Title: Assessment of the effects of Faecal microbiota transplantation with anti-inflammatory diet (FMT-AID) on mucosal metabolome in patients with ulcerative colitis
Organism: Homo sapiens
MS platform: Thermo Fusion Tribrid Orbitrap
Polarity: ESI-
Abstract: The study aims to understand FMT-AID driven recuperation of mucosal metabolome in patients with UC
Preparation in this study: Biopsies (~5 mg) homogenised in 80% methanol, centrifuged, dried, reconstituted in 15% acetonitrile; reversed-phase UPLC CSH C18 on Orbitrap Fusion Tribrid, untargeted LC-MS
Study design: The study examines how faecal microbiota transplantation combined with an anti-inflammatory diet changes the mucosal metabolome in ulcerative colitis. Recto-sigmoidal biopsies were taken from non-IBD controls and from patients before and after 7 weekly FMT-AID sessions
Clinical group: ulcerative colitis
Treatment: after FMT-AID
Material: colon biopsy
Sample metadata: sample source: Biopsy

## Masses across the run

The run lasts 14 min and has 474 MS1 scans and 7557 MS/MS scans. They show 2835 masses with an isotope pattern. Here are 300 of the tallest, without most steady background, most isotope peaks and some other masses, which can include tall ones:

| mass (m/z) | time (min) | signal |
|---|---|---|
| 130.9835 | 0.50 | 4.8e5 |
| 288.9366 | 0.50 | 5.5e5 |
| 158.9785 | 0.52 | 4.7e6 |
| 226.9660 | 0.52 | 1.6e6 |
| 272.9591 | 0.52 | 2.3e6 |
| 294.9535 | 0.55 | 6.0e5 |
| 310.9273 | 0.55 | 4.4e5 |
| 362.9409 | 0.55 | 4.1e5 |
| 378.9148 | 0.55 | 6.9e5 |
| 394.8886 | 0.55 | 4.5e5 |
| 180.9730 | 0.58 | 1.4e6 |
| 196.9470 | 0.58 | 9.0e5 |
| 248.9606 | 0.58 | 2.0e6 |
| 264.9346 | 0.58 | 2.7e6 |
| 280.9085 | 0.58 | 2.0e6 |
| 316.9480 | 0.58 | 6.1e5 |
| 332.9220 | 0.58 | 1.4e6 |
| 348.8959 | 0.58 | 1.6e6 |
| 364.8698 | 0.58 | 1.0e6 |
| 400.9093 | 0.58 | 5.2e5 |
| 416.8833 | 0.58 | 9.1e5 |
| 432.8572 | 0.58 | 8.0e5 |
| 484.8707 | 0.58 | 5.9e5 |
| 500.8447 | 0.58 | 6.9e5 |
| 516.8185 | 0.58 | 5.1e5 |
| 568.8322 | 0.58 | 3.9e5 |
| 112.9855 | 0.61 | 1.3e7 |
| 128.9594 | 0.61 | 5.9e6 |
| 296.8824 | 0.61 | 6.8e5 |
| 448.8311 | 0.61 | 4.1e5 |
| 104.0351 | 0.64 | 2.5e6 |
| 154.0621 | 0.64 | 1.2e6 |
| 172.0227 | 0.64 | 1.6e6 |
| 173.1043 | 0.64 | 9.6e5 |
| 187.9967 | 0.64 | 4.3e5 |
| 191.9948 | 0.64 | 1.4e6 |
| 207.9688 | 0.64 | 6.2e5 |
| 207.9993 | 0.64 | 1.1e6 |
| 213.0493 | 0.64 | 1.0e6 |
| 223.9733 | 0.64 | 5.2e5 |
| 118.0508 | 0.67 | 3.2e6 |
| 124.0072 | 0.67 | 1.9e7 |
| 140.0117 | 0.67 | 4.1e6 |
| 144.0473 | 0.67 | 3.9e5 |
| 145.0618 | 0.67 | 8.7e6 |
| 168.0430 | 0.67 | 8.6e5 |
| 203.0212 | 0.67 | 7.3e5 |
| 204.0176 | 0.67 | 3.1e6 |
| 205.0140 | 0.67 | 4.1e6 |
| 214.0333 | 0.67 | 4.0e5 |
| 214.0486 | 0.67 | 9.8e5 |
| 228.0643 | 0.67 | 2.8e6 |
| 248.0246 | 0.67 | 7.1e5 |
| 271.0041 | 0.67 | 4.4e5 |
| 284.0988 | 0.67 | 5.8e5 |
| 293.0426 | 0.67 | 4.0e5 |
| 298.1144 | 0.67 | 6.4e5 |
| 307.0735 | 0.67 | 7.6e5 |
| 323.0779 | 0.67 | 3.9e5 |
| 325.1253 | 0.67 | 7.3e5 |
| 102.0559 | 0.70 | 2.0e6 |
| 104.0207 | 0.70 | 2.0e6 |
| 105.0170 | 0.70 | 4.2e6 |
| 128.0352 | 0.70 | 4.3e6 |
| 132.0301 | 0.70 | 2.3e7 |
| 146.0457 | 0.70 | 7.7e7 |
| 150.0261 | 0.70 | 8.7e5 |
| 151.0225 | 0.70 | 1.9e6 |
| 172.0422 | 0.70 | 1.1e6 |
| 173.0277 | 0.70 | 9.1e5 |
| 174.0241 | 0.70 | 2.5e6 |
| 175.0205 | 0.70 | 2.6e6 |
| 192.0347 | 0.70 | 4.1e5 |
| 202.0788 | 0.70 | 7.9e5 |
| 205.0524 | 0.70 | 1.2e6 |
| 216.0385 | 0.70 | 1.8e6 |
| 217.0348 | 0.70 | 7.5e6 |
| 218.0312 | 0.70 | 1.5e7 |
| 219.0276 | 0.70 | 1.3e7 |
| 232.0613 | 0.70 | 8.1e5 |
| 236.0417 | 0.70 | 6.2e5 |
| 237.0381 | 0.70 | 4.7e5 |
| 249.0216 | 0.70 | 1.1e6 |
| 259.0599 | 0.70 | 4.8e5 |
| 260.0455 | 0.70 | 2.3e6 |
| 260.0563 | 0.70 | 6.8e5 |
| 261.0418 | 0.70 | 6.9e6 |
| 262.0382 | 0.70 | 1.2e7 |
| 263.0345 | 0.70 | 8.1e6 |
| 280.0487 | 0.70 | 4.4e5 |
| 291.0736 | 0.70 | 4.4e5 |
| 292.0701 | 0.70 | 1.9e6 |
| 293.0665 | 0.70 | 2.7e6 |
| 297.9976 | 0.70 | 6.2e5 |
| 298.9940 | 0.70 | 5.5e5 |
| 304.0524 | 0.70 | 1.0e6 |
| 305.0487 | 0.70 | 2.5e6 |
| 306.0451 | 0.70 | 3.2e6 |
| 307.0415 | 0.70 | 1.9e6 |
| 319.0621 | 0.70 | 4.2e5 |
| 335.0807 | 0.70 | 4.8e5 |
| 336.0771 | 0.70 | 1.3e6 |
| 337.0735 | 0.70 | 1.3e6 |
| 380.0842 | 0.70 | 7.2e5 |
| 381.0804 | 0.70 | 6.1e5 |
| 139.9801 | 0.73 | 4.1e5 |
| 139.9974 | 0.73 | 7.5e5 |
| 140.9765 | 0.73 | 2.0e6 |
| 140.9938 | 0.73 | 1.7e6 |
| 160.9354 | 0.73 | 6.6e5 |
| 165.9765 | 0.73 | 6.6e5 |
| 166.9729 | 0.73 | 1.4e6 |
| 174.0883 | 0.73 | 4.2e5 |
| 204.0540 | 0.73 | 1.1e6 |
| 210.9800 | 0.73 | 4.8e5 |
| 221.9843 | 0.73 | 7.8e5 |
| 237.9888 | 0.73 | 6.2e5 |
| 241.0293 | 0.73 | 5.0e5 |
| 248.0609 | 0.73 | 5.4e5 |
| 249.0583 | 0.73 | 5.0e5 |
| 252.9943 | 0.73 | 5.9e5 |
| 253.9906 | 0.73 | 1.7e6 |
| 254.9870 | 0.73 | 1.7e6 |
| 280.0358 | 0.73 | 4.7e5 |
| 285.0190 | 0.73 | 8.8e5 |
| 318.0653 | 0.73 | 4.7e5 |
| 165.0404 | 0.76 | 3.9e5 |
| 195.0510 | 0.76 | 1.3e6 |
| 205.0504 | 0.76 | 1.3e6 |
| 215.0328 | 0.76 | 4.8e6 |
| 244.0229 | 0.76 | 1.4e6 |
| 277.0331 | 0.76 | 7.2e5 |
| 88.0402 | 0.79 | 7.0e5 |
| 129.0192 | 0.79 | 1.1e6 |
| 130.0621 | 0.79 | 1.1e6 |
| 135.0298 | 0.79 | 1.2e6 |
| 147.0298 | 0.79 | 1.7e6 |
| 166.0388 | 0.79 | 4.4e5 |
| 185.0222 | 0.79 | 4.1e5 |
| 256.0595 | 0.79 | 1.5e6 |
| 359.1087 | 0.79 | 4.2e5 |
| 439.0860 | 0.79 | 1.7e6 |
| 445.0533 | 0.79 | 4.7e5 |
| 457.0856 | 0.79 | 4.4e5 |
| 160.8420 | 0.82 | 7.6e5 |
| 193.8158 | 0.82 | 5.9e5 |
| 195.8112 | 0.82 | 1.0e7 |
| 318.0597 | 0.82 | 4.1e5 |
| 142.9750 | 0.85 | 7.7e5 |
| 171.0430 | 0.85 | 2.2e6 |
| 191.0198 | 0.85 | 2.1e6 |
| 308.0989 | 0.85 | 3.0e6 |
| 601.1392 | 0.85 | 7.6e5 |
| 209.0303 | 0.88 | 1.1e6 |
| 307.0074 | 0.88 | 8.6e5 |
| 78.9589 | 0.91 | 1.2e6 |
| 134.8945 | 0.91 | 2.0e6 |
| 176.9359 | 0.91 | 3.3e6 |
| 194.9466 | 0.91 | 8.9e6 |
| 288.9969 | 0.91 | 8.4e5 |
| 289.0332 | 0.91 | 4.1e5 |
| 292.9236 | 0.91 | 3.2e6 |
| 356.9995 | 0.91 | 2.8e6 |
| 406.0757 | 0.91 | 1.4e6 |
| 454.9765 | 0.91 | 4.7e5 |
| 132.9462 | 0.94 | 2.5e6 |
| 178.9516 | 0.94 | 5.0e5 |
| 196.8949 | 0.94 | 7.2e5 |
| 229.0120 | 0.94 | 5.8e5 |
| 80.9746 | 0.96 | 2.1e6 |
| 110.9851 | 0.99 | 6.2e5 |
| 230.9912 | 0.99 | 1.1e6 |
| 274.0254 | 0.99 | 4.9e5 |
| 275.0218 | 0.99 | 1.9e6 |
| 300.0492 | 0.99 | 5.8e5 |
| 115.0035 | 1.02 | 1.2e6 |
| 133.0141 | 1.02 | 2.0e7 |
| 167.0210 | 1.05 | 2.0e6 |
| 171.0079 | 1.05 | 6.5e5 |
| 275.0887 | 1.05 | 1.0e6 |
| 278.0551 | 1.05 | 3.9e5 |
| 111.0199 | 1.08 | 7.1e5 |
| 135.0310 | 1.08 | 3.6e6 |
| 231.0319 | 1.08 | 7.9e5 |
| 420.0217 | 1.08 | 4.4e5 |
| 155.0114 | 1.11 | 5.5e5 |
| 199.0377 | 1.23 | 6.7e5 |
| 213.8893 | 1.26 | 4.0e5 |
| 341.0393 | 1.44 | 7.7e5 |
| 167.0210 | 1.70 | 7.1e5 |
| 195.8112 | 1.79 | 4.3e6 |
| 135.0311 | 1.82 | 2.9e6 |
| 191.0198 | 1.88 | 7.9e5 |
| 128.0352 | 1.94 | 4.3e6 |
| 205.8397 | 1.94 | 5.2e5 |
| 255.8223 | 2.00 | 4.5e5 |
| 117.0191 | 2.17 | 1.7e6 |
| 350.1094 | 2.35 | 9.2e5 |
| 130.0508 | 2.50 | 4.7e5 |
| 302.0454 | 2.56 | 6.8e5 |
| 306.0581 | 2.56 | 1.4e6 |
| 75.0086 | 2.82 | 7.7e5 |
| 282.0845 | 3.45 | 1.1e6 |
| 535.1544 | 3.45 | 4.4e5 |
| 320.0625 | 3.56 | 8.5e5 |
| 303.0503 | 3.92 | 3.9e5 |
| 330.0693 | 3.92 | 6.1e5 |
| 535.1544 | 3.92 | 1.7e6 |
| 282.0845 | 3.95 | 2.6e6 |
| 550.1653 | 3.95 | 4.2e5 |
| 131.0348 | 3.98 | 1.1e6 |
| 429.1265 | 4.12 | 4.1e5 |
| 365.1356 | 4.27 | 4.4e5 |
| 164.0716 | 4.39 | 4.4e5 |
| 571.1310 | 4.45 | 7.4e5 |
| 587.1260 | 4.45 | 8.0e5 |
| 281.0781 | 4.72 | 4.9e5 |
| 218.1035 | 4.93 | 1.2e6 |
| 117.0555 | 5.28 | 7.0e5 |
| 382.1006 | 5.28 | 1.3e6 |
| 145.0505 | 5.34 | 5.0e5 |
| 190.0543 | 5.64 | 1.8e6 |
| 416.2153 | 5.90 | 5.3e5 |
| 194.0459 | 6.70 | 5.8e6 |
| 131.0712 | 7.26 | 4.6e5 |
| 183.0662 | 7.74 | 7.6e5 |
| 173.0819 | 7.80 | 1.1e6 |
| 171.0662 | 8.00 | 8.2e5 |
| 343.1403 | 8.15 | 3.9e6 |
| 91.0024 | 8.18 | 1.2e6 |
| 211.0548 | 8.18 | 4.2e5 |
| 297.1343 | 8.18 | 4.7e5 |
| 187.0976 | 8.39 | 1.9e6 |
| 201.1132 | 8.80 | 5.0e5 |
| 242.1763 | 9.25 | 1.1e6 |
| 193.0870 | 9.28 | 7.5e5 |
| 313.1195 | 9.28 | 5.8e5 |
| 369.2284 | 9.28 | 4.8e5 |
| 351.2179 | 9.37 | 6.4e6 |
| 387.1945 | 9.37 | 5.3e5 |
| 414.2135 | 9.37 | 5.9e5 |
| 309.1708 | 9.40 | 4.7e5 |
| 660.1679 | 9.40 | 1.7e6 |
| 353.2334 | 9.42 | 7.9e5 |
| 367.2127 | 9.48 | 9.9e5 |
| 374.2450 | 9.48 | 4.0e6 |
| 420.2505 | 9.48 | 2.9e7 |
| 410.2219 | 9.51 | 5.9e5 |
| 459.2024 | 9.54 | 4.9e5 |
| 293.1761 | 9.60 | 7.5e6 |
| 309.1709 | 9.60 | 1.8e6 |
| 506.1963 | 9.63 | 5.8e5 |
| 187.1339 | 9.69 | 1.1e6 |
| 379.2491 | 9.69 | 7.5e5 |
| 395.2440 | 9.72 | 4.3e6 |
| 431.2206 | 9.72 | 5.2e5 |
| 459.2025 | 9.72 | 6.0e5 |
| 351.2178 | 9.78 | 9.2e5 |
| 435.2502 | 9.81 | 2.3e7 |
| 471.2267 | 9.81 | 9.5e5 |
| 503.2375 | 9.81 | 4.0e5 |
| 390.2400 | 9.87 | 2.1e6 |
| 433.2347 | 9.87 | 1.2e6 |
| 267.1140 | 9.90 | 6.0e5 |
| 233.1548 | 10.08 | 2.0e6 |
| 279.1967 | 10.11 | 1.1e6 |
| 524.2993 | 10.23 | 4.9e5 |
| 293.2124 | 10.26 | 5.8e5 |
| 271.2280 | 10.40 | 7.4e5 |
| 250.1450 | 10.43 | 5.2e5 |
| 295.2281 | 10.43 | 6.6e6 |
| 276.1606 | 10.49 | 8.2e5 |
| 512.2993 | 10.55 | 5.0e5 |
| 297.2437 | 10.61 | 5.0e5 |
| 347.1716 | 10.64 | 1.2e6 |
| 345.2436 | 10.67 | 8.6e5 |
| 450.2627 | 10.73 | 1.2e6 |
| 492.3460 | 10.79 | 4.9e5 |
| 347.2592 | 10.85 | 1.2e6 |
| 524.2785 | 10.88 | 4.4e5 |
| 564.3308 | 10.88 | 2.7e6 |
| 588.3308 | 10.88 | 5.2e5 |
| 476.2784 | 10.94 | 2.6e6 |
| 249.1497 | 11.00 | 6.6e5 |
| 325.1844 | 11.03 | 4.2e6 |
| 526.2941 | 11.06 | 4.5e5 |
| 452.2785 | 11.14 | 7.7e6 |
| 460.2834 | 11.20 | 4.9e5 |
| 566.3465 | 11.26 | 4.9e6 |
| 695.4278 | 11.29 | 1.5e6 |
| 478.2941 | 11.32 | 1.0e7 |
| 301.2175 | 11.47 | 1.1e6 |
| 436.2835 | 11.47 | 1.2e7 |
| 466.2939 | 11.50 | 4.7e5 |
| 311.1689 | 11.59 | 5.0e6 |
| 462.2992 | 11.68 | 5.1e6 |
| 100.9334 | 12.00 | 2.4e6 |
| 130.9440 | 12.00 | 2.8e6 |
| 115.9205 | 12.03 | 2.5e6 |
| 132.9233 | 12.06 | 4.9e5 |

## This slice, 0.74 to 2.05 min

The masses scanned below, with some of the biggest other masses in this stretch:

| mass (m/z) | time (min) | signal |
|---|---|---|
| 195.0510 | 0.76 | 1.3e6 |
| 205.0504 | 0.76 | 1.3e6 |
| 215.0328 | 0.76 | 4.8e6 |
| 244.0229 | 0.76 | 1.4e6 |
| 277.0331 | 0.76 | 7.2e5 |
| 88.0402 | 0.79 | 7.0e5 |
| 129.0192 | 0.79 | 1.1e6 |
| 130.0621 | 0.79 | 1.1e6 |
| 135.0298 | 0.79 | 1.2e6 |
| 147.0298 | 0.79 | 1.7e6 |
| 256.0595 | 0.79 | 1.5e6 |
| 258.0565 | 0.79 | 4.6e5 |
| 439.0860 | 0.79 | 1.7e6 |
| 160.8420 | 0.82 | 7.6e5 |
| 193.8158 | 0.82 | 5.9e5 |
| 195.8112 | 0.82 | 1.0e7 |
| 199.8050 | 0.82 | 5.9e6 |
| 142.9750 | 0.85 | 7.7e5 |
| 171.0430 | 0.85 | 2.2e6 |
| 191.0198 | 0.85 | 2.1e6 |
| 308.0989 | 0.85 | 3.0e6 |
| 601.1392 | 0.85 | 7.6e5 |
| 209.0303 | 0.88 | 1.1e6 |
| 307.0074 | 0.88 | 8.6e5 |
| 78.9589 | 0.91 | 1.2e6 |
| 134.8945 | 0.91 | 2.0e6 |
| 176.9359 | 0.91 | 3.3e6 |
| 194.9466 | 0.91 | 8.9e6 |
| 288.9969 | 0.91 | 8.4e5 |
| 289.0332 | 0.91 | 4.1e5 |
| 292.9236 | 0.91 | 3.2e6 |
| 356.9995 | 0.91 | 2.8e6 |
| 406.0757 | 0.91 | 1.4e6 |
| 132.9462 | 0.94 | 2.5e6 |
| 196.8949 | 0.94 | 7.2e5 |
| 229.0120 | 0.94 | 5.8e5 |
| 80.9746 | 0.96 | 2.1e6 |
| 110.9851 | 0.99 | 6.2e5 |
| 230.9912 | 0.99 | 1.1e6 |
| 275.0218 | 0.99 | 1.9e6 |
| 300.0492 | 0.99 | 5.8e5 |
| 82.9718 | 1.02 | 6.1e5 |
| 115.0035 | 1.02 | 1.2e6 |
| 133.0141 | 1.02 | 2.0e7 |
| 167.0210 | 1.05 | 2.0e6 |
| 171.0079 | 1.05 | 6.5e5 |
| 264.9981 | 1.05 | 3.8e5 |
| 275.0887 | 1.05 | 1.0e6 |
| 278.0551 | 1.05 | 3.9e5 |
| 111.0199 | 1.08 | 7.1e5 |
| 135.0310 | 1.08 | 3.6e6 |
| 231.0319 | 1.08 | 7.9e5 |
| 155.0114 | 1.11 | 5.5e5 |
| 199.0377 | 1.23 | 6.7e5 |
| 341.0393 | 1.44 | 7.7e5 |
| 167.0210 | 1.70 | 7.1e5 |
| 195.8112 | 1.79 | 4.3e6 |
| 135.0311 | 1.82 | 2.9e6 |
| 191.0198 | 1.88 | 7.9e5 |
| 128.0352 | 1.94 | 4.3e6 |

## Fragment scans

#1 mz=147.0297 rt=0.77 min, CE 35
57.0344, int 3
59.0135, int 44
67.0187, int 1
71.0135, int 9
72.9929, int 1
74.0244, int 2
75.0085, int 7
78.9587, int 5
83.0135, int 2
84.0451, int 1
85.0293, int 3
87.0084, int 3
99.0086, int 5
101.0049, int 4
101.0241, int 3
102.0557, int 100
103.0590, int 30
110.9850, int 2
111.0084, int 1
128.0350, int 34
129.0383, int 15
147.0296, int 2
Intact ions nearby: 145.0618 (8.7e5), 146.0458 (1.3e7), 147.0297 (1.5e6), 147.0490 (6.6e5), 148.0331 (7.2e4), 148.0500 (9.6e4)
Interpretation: The ion is C5H7O5-. Much of the strong signal is not assigned to this ion.

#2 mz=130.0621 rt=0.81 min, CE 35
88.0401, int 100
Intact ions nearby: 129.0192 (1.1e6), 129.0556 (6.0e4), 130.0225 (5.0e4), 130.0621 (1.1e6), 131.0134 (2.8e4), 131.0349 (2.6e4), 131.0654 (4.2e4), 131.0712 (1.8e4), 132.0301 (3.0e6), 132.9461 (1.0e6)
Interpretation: Likely formula C4H9N3O2 ([M-H]-, ion C4H8N3O2-). This scan alone may not settle the call. Estimated probability 0.76.
Candidates for C4H9N3O2 [M-H]-, with the chance of each:
  Creatine, CN(CC(=O)O)C(=N)N 32%
  none of these 68%
Peaks:
  88.0401 C3H6NO2-

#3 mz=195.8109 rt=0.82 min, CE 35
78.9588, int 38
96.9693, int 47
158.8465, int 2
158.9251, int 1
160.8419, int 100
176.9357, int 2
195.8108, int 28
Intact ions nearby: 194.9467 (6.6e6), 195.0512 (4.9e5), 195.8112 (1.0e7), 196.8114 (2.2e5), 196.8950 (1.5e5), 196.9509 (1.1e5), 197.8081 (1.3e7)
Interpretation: Reads as inorganic or metal-containing ion. Estimated probability 0.80.

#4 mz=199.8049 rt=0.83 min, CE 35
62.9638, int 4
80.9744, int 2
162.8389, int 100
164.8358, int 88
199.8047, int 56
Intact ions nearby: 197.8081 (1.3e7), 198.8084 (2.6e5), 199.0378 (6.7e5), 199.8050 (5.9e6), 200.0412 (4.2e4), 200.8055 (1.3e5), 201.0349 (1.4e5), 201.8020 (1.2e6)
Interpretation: Reads as inorganic or metal-containing ion. Estimated probability 0.65.

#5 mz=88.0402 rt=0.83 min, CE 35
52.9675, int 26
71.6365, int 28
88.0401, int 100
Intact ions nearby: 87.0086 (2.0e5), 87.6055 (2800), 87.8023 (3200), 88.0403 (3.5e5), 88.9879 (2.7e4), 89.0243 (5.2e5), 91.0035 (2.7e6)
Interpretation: Comes out with scan 2, whose fragments include this mass, so it may be a piece broken off in the ion source. Going by this scan only: Ion formula probably C3H6NO2-. May be an in-source fragment.

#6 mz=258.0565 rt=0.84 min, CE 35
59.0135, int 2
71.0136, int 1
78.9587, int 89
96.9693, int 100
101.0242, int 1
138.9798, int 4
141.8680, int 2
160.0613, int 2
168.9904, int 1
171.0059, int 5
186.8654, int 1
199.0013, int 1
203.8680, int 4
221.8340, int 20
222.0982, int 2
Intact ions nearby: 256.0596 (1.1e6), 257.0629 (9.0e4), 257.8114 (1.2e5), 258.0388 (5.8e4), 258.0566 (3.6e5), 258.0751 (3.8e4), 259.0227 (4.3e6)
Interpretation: Tentatively N-acetylglucosamine, CC(=O)NC1C(O)OC(CO)C(O)C1O or a related isomer (C8H15NO6, [M+Cl]-). What was isolated is the M+2 isotope of that ion. Estimated probability 0.59.

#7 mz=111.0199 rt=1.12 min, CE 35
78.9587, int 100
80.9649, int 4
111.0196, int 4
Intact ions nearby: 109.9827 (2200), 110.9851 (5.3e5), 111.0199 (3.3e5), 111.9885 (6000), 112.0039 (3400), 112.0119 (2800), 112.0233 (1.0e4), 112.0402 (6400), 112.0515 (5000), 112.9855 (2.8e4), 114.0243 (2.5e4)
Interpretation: Reads as inorganic or metal-containing ion. Estimated probability 0.80. The spectrum may be mixed.

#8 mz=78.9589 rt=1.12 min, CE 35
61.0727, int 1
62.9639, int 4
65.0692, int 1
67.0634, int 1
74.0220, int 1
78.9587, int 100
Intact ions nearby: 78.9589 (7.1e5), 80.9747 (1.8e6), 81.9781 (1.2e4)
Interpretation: The ion is O3P-. May be an in-source fragment.

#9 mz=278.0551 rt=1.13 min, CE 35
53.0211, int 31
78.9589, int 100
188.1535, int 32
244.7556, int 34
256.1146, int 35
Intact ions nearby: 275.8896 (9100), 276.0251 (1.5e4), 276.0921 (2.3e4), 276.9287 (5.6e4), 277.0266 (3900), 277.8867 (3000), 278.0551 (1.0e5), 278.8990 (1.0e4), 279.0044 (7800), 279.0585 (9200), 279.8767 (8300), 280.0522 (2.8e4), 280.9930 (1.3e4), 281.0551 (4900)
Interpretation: Ion formula probably C8H13N3O6P-. Much of the strong signal is not assigned to this ion.

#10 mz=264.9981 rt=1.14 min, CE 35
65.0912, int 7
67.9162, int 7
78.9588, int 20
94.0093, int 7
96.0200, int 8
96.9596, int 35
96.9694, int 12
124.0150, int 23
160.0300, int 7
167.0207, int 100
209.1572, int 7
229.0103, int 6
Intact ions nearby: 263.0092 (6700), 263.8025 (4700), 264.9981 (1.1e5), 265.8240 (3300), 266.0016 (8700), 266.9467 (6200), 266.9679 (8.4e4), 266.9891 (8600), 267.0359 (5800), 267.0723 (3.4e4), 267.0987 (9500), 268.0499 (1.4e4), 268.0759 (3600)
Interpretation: Neutral losses: H3PO4 to 167.0207.

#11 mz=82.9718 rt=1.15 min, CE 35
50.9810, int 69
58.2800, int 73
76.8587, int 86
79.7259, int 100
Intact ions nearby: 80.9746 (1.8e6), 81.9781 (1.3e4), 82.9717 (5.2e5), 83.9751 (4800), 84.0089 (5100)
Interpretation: Reads as inorganic or metal-containing ion. This scan alone may not settle the call. Estimated probability 0.78.

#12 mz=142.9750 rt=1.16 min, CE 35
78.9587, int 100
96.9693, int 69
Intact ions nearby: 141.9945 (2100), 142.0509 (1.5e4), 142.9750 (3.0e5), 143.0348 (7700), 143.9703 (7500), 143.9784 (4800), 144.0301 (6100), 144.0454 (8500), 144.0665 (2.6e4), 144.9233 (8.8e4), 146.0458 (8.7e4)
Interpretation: Ion formula probably CH4O6P-. Estimated probability 0.87.
Peaks:
  78.9587 O3P-
  96.9693 H2O4P-

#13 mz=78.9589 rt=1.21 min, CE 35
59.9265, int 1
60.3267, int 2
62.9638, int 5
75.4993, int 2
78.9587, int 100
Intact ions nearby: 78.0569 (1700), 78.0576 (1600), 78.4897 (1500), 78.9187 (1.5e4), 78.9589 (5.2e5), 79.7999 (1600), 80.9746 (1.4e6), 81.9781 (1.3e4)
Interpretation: Comes out with scan 12, whose fragments include this mass, so it may be a piece formed before the scan. Without that clue: Ion formula probably O3P-. May be an in-source fragment.

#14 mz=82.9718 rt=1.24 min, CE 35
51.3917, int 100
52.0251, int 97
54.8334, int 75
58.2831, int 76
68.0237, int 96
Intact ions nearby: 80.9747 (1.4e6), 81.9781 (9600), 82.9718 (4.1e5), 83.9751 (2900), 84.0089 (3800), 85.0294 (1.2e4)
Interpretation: Reads as inorganic or metal-containing ion. This scan alone may not settle the call. Estimated probability 0.78.

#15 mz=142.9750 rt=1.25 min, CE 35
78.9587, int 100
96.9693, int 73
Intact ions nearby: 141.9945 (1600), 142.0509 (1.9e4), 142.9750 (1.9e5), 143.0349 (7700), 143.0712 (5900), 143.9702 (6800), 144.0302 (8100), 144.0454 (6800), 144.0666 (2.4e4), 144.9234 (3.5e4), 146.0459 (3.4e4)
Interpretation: Ion formula probably CH4O6P-. Estimated probability 0.87.
Peaks:
  78.9587 O3P-
  96.9693 H2O4P-

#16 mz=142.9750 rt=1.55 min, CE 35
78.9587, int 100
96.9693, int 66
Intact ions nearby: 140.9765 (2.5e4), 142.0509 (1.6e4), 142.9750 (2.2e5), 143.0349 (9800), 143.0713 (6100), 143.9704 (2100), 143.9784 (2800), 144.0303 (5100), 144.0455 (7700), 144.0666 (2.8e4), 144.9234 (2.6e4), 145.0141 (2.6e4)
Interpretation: Ion formula probably CH4O6P-. Estimated probability 0.87.
Peaks:
  78.9587 O3P-
  96.9693 H2O4P-

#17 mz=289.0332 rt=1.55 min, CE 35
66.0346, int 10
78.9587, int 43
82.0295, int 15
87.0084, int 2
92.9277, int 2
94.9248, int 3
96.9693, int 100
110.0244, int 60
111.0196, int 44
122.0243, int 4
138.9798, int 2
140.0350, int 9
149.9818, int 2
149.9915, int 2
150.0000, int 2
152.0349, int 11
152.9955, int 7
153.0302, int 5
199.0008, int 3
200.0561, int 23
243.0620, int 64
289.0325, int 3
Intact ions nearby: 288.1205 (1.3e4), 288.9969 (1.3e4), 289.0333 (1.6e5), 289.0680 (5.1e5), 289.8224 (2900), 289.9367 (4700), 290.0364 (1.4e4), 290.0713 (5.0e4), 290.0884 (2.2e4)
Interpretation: Likely formula C7H15O10P ([M-H]-, ion C7H14O10P-). Much of the strong signal is not assigned to this ion. The spectrum may be mixed.

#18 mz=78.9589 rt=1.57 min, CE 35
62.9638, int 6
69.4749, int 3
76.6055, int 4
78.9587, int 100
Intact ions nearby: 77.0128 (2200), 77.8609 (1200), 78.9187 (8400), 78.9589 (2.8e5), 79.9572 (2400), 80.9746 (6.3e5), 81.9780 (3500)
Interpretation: This mass peaks at the same time as that of scan 12, which has this ion among its fragments, so it may be a piece broken off in the ion source. Without that clue: The ion is O3P-. May be an in-source fragment.

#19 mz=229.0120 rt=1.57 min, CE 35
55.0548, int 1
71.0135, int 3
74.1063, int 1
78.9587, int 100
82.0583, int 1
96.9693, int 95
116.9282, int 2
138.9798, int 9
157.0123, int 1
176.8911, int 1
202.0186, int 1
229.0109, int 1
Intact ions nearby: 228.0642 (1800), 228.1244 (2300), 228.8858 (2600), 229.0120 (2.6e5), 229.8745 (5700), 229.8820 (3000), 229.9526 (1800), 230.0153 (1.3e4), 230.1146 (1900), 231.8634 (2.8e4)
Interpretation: [M-H]- of C5H11O8P; best candidate, uncertain: Ribose-5-phosphate, O=CC(O)C(O)C(O)COP(=O)(O)O. Estimated probability 0.59.
Candidates for C5H11O8P [M-H]-, with the chance of each:
  Ribose-5-phosphate, O=CC(O)C(O)C(O)COP(=O)(O)O 59%
  Ribose 5-phosphate, O=P(O)(O)OCC1OC(O)C(O)C1O 8%
  none of these 33%
Peaks:
  78.9587 O3P-
  96.9693 H2O4P-
  138.9798 C2H4O5P-
  229.0109 C5H10O8P- precursor

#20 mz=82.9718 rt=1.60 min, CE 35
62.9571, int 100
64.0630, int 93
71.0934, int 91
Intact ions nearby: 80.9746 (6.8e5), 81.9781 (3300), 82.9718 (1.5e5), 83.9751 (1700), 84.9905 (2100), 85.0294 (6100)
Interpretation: Reads as inorganic or metal-containing ion. This scan alone may not settle the call. Estimated probability 0.78.

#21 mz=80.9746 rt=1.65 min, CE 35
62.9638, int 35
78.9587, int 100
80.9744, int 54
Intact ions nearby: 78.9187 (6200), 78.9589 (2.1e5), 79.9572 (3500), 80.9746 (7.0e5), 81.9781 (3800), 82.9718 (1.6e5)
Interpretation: The ion is H2O3P-. May be an in-source fragment.

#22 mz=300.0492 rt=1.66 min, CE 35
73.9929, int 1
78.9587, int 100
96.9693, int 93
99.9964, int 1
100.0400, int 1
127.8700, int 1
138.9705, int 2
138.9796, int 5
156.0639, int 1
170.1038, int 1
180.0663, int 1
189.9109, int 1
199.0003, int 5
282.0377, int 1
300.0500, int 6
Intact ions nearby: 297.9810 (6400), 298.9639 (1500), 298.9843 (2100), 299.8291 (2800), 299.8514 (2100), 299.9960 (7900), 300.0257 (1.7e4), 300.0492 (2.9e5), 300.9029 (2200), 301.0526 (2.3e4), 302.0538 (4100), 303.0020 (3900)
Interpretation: [M-H]- of C8H16NO9P; best candidate, uncertain: N-Acetyl-D-Glucosamine 6-Phosphate, CC(=O)NC1C(O)OC(COP(=O)(O)O)C(O)C1O. Estimated probability 0.61. Likely class: Organooxygen compounds.
Candidates for C8H16NO9P [M-H]-, with the chance of each:
  N-Acetyl-D-Glucosamine 6-Phosphate, CC(=O)NC1C(O)OC(COP(=O)(O)O)C(O)C1O 61%
  CC(=O)NC(C=O)C(O)C(O)C(O)COP(=O)(O)O 7%
  none of these 32%
Peaks:
  78.9587 O3P-
  96.9693 H2O4P-
  138.9796 C2H4O5P-
  199.0003 C4H8O7P-
  300.0500 C8H15NO9P- precursor

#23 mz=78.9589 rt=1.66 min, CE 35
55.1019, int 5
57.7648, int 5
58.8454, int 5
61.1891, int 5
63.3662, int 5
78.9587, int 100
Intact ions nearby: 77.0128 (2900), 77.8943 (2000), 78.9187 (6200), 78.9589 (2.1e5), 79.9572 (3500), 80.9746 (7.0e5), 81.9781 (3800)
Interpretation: This mass peaks at the same time as that of scan 12, which has this ion among its fragments, so it may be a piece formed before the scan. Without that clue: The ion is O3P-. May be an in-source fragment.

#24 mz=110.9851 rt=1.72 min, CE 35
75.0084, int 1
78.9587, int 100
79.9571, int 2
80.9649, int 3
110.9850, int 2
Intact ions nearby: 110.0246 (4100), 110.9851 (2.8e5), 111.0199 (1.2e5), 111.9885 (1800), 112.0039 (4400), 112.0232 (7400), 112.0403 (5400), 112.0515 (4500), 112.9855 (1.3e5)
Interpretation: Likely Methyl dihydrogen phosphate, COP(=O)(O)O (CH5O4P, [M-H]-). Estimated probability 0.81.
Candidates for CH5O4P [M-H]-, with the chance of each:
  Methyl dihydrogen phosphate, COP(=O)(O)O 81%
  none of these 19%
Peaks:
  78.9587 O3P- metaphosphate
  110.9850 CH4O4P- precursor

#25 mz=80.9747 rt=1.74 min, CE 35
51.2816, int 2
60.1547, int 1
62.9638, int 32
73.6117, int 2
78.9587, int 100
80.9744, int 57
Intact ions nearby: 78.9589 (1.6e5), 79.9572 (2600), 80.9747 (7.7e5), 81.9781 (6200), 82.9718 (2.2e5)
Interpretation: The ion is H2O3P-. May be an in-source fragment.

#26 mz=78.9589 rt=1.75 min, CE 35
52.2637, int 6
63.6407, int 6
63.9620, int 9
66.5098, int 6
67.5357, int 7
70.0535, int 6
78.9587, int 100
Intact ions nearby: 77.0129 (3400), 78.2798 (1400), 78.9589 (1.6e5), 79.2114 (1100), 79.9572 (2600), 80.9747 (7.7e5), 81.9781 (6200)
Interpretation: This mass peaks at the same time as that of scan 12, which has this ion among its fragments, so it may be a piece formed before the scan. From this scan alone: The ion is O3P-. May be an in-source fragment.

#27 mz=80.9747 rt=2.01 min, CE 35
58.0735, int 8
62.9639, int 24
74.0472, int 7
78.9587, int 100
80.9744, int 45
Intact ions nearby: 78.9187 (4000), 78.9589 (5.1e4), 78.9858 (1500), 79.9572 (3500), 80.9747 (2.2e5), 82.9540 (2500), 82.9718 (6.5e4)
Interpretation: The ion is H2O3P-. May be an in-source fragment.

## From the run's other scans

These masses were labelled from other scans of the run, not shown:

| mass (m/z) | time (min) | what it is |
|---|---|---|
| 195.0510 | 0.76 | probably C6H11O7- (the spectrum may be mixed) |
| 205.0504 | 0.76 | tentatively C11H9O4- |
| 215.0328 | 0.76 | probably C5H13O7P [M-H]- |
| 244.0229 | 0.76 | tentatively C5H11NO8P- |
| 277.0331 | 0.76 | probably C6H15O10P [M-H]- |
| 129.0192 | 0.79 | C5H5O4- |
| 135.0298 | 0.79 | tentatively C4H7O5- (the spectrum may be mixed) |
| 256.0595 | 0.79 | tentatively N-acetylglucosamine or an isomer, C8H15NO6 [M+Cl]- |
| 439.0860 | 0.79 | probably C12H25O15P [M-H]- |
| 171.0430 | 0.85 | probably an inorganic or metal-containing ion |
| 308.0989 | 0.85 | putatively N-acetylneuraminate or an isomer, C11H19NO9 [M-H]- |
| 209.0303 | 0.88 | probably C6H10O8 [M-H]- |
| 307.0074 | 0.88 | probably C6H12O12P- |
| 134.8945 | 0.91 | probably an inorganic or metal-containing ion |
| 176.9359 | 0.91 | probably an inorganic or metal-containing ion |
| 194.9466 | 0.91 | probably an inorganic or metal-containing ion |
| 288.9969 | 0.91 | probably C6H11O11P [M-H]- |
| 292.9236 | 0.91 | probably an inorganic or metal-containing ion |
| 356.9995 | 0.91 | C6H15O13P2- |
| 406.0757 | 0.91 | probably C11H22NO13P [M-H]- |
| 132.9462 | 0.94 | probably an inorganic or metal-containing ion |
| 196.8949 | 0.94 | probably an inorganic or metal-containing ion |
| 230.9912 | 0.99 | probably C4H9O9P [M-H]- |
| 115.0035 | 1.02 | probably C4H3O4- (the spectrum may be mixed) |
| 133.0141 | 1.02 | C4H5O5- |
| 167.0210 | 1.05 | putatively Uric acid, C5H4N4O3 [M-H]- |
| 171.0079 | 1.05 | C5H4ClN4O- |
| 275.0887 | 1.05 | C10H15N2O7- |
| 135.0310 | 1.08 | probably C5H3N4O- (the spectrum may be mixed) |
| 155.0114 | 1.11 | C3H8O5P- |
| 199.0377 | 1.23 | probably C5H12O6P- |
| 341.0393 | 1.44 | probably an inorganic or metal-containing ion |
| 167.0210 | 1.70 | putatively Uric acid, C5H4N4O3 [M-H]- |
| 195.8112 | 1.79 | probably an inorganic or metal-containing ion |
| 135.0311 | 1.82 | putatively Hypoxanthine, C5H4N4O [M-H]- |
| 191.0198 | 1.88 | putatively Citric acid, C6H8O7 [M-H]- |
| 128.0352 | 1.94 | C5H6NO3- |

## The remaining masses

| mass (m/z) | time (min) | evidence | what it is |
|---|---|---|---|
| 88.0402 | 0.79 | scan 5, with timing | C3H6NO2-, probably an in-source fragment of the molecule that gives 130.0621 (C4H9N3O2) |
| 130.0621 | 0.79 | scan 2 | probably C4H9N3O2 [M-H]- |
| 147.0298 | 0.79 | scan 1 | probably C5H7O5- (the spectrum may be mixed) |
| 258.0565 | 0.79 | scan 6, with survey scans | probably an isotope peak of 256.0595 |
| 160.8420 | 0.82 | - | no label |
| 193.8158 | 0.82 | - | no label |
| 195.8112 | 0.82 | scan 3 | probably an inorganic or metal-containing ion |
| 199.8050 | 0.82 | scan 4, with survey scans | probably an isotope peak of 197.8081 |
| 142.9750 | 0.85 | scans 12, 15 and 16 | tentatively CH4O6P- |
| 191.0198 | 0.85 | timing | probably [M-H-H2O]- of the molecule that gives 209.0303 (C6H10O8) |
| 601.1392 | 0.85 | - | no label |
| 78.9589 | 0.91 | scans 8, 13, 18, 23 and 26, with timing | O3P-, probably an in-source fragment of the molecule that gives 142.9750 (tentatively CH4O6P-) |
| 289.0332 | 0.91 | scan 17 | probably C7H15O10P [M-H]- (the spectrum may be mixed) |
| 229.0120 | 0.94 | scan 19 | tentatively Ribose-5-phosphate, C5H11O8P [M-H]- |
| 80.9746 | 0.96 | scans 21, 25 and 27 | probably H2O3P- |
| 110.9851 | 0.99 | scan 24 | likely Methyl dihydrogen phosphate, CH5O4P [M-H]- |
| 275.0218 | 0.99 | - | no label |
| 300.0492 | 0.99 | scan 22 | tentatively N-Acetyl-D-Glucosamine 6-Phosphate, C8H16NO9P [M-H]- |
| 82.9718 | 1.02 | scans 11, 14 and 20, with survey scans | probably an isotope peak of 80.9746 |
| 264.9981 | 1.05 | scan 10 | no label |
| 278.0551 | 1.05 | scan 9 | tentatively C8H13N3O6P- (the spectrum may be mixed) |
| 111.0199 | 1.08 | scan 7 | probably an inorganic or metal-containing ion |
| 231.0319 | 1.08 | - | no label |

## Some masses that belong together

- At 0.79 min, 2 masses probably come from one molecule, C4H9N3O2: 130.0621 [M-H]- and 88.0402 fragment.
- At 0.88 min, 2 masses probably come from one molecule, C6H10O8: 209.0303 [M-H]- and 191.0198 [M-H-H2O]-.